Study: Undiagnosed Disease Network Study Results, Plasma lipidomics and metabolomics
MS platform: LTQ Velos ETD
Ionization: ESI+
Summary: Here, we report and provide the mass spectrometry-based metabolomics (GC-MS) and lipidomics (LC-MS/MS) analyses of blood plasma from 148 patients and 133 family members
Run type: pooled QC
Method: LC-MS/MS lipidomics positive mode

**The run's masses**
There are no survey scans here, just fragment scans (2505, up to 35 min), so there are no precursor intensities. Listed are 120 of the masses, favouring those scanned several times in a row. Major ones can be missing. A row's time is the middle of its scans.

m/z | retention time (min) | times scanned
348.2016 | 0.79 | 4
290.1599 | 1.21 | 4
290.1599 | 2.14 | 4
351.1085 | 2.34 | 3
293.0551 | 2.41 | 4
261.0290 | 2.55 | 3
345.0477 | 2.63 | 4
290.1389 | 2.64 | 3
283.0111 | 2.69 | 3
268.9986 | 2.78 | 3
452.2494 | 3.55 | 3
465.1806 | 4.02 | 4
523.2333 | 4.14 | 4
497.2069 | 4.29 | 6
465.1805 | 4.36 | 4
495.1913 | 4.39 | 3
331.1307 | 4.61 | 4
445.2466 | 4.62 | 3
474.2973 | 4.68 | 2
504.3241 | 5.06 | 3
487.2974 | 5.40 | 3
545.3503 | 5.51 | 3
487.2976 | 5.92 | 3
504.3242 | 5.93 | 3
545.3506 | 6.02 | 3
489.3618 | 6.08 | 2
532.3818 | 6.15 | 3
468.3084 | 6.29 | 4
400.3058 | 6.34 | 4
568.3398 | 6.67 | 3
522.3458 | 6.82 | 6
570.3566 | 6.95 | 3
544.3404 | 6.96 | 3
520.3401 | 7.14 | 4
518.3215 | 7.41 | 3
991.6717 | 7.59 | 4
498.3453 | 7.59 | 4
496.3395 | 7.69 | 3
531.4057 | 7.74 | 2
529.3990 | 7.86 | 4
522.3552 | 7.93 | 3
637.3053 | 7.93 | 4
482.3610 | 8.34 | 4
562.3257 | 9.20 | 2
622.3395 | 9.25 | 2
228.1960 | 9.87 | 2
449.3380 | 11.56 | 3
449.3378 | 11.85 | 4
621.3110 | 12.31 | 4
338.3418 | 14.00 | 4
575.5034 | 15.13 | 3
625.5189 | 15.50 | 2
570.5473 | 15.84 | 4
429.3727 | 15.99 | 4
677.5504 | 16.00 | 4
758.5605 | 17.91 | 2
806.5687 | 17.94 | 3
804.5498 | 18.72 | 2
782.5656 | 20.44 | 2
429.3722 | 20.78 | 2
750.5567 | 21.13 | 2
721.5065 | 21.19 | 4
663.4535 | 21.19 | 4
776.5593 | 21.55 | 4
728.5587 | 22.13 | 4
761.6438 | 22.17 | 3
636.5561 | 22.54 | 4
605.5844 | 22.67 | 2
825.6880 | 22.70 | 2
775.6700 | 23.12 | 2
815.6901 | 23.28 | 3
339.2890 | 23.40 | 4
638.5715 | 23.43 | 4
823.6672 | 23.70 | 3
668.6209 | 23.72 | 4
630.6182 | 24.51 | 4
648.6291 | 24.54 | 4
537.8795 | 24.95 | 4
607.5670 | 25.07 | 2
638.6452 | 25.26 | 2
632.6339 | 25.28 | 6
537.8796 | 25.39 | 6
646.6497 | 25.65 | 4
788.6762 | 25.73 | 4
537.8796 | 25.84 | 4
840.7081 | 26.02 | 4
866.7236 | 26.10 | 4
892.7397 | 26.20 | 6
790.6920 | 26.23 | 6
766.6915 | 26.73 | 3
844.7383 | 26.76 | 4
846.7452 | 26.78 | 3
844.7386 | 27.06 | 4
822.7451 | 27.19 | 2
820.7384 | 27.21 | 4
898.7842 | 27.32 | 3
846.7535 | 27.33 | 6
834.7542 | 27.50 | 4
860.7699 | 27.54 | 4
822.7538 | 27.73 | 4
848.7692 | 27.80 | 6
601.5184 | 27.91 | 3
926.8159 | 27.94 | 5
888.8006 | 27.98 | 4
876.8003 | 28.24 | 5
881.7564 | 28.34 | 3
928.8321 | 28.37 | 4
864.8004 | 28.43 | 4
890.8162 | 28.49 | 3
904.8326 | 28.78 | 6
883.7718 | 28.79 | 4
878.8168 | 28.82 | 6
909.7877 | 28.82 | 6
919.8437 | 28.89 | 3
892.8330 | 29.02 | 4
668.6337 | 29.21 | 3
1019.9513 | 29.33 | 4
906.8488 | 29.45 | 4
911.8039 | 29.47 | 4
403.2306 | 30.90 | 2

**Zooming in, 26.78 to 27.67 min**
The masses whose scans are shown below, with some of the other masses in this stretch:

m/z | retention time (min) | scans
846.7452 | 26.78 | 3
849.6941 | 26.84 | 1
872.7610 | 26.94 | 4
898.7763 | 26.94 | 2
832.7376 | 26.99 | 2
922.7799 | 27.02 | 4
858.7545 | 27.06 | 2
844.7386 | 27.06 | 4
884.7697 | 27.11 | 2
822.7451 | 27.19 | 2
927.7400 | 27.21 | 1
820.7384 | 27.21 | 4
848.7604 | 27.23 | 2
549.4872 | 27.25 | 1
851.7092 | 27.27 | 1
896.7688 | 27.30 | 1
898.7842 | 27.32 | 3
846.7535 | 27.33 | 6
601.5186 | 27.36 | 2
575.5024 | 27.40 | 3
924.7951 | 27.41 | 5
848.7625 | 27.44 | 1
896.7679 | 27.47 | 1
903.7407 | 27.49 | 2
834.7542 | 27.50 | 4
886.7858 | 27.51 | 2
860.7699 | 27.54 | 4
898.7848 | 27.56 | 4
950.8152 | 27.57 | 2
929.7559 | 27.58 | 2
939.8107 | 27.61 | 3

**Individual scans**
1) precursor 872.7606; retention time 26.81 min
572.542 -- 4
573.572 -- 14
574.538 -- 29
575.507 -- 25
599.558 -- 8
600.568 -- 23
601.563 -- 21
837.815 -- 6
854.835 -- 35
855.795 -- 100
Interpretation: The ion is C55H100NO6+. The selected precursor is its M+2 isotope peak.

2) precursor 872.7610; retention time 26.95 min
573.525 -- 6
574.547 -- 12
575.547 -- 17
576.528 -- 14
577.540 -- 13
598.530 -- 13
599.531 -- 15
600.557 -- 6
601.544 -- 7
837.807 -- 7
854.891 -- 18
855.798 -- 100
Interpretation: The ion is C55H100NO6+. The selected precursor is its M+2 isotope peak.

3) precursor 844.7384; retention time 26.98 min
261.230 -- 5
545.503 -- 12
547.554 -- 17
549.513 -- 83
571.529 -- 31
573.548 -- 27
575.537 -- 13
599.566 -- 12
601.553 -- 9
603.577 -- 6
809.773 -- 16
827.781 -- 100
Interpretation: Best ion formula, uncertain: C53H98NO6+. Confidence 0.60.
Peak formulas, by exact mass: 599.566 C40H73NO2+•; 573.548 C35H73O5+; 571.529 C35H71O5+

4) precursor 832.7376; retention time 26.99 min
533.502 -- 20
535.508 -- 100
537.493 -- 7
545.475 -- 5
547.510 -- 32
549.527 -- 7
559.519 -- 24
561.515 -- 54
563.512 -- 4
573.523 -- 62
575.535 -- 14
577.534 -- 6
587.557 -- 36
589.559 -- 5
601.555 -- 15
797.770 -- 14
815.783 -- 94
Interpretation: Best ion formula, uncertain: C52H98NO6+. Confidence 0.65.
Peak formulas, by exact mass: 601.555 C40H73O3+; 573.523 C38H69O3+; 549.527 C36H69O3+; 547.510 C36H67O3+; 535.508 C35H67O3+

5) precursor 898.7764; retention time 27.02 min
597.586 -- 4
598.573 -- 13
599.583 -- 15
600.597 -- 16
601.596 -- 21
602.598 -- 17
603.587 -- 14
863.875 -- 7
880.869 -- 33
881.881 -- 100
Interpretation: Best ion formula, uncertain: C57H102NO6+. The selected precursor is its M+2 isotope peak.

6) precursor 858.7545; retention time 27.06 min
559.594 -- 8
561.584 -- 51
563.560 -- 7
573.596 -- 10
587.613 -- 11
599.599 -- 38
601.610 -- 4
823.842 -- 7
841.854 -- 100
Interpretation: Best ion formula, uncertain: C54H100NO6+. This scan alone may not settle the call. Confidence 0.77.
Peak formulas, by exact mass: 599.599 C38H79O4+; 587.613 C41H79O+; 573.596 C40H77O+

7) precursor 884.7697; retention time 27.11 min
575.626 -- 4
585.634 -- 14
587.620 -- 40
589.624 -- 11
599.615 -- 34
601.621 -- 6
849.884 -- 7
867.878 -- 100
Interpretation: Best ion formula, uncertain: C56H102NO6+. Some main peaks are unassigned, so the spectrum may be mixed.

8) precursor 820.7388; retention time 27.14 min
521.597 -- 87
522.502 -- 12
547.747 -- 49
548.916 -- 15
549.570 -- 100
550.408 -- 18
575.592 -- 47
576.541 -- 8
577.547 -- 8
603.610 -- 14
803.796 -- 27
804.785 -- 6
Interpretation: Best ion formula, uncertain: C51H98NO6+.

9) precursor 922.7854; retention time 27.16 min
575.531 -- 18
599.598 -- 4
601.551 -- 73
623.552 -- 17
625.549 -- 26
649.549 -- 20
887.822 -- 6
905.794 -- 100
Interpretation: Best ion formula, uncertain: C59H104NO6+.

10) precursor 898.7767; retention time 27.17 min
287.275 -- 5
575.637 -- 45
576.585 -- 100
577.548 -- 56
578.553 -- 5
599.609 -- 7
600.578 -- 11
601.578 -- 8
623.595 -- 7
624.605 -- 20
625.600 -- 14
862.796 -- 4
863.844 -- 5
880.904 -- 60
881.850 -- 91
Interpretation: Best ion formula, uncertain: C57H102NO6+. The selected precursor is its M+2 isotope peak.

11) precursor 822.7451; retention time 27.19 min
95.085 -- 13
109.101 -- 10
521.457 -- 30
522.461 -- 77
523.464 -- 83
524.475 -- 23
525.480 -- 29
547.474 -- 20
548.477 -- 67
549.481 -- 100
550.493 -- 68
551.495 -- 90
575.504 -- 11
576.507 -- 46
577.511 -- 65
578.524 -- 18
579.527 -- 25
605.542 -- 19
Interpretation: Best ion formula, uncertain: C51H98NO6+. The selected precursor is its M+2 isotope peak.

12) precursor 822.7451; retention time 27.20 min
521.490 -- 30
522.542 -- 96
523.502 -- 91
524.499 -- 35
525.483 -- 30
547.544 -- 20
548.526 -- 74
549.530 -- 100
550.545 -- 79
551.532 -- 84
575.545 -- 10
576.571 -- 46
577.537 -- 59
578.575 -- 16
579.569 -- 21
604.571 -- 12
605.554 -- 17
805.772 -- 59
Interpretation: The ion is C51H98NO6+. The selected precursor is its M+2 isotope peak.

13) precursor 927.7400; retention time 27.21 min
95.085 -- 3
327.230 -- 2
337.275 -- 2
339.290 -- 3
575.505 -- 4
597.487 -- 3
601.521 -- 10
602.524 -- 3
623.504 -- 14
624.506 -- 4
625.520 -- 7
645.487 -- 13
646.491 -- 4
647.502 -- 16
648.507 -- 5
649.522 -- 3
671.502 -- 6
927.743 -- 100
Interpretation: Best ion formula, uncertain: C59H100NaO6+.
Peak formulas, by exact mass: 927.743 precursor; 671.502 C43H68NaO4+; 649.522 C43H69O4+; 625.520 C41H69O4+; 601.521 C39H69O4+; 575.505 C37H67O4+; 339.290 C21H39O3+; 337.275 C21H37O3+; 327.230 C20H32NaO2+; 95.085 C7H11+

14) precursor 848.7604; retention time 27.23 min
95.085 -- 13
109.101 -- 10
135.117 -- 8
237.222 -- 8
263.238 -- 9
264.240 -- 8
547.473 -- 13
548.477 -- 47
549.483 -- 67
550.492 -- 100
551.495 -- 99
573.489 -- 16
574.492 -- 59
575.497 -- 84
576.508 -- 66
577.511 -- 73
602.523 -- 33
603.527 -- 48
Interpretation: Best ion formula, uncertain: C53H100NO6+. The selected precursor is its M+2 isotope peak.

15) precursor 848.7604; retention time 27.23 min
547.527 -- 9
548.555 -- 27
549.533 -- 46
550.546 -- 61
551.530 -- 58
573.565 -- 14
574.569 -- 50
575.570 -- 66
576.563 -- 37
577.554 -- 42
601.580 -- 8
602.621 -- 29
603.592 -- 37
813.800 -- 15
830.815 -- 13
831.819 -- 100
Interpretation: Best ion formula, uncertain: C53H100NO6+. The selected precursor is its M+2 isotope peak.

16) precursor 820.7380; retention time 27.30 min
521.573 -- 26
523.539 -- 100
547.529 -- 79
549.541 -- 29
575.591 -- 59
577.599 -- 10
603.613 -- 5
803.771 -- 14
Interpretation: The ion is C51H98NO6+. This scan alone may not settle the call. Some main peaks are unassigned, so the spectrum may be mixed.

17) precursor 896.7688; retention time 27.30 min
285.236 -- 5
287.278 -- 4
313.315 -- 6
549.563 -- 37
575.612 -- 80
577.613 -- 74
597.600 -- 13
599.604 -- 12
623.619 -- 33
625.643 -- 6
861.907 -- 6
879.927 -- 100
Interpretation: Best ion formula, uncertain: C57H102NO6+.

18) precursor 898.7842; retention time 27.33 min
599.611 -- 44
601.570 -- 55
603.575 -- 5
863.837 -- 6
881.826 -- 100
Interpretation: The ion is C57H104NO6+. This scan alone may not settle the call. Some main peaks are unassigned, so the spectrum may be mixed.

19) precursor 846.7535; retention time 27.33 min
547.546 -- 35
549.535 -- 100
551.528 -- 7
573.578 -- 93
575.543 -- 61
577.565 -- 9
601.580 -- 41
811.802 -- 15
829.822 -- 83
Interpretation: Best ion formula, uncertain: C53H100NO6+.

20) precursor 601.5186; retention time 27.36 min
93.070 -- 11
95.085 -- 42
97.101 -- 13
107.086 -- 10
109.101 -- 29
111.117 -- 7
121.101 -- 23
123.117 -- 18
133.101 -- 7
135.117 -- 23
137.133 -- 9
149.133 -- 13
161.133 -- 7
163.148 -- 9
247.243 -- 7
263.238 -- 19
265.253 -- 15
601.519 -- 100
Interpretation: Best ion formula, uncertain: C39H69O4+. Confidence 0.85.
Peak formulas, by exact mass: 601.519 precursor; 265.253 C18H33O+; 263.238 C18H31O+; 247.243 C18H31+; 163.148 C12H19+; 161.133 C12H17+; 149.133 C11H17+; 137.133 C10H17+; 135.117 C10H15+; 133.101 C10H13+; 123.117 C9H15+; 121.101 C9H13+; 111.117 C8H15+; 109.101 C8H13+; 107.086 C8H11+; 97.101 C7H13+; 95.085 C7H11+; 93.070 C7H9+

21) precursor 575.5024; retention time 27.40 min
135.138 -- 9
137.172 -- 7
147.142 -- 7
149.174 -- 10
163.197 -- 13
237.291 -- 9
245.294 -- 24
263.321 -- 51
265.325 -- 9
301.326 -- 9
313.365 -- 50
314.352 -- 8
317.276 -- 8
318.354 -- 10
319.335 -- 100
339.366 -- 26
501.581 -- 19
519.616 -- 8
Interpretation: The ion is C37H67O4+. This scan alone may not settle the call.

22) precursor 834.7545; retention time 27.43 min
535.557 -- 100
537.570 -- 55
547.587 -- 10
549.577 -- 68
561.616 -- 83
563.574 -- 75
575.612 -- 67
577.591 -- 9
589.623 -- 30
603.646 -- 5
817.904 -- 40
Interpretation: The ion is C52H100NO6+. This scan alone may not settle the call.

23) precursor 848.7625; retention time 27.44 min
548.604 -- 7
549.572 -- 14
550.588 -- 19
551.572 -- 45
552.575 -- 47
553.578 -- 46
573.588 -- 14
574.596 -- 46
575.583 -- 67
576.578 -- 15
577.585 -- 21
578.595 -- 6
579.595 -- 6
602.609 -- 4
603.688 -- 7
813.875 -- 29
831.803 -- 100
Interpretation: Best ion formula, uncertain: C53H100NO6+. The selected precursor is its M+2 isotope peak.

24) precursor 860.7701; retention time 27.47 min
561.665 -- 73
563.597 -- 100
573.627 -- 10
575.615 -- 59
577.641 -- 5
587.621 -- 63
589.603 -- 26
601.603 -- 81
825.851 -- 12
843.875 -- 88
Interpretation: Best ion formula, uncertain: C54H102NO6+.

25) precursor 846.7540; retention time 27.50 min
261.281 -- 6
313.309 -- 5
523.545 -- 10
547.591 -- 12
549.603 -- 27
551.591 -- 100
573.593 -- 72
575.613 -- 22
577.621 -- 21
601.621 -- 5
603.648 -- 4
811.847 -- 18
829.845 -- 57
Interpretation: Best ion formula, uncertain: C53H100NO6+. Some main peaks are unassigned, so the spectrum may be mixed.

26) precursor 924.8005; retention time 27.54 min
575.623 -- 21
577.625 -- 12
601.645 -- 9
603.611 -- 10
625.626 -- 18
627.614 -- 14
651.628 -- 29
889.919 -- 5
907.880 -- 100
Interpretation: Best ion formula, uncertain: C59H106NO6+. This scan alone may not settle the call. Some main peaks are unassigned, so the spectrum may be mixed.

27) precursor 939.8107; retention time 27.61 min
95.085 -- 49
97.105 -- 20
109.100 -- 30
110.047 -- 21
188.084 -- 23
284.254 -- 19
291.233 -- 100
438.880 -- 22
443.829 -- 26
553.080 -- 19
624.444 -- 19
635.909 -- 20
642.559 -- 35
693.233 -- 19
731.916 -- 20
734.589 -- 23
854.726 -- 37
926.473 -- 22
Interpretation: Best ion formula, uncertain: C59H107N2O6+. This ion alone may not settle the call.

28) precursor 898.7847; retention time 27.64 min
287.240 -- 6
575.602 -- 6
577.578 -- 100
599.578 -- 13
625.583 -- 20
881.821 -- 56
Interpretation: Best ion formula, uncertain: C57H104NO6+. Confidence 0.73.
Peak formulas, by exact mass: 599.578 C41H75O2+

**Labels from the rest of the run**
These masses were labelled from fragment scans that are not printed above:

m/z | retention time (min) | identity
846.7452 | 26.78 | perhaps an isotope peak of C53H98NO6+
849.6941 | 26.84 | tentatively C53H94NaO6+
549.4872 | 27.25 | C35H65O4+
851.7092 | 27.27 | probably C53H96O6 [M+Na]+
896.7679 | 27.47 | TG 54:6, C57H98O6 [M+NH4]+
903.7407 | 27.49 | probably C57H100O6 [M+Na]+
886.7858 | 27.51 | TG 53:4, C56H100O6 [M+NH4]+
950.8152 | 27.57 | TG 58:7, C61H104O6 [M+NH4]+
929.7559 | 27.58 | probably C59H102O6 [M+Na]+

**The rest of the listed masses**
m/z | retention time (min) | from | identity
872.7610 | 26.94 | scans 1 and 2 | perhaps an isotope peak of C55H100NO6+
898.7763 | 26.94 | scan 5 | perhaps an isotope peak of C57H102NO6+
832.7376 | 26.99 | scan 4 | tentatively C52H98NO6+
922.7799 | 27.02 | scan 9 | tentatively C59H104NO6+
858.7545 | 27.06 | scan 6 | tentatively C54H100NO6+
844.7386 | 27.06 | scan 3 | tentatively C53H98NO6+
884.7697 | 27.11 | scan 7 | tentatively C56H102NO6+ (the spectrum may be mixed)
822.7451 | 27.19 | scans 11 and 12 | perhaps an isotope peak of C51H98NO6+
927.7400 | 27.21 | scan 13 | tentatively C59H100NaO6+
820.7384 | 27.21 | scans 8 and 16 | tentatively C51H98NO6+
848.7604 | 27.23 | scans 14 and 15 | perhaps an isotope peak of C53H100NO6+
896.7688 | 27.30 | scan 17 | tentatively C57H102NO6+
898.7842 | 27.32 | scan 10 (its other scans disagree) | perhaps an isotope peak of C57H102NO6+
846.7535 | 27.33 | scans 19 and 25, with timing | probably [M+NH4]+ of the molecule that gives 851.7092 (C53H96O6)
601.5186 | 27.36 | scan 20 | tentatively C39H69O4+
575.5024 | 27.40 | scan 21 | probably C37H67O4+
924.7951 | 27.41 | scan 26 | tentatively C59H106NO6+ (the spectrum may be mixed)
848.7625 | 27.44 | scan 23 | perhaps an isotope peak of C53H100NO6+
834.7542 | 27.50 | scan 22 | probably C52H100NO6+
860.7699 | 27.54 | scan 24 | tentatively C54H102NO6+
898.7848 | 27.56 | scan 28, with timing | probably [M+NH4]+ of the molecule that gives 903.7407 (C57H100O6)
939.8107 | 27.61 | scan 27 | tentatively C59H107N2O6+

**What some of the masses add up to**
- At 27.27 min, 2 masses probably come from one molecule, C53H96O6: 851.7092 [M+Na]+ and 846.7535 [M+NH4]+.
- At 27.49 min, 2 masses probably come from one molecule, C57H100O6: 903.7407 [M+Na]+ and 898.7848 [M+NH4]+.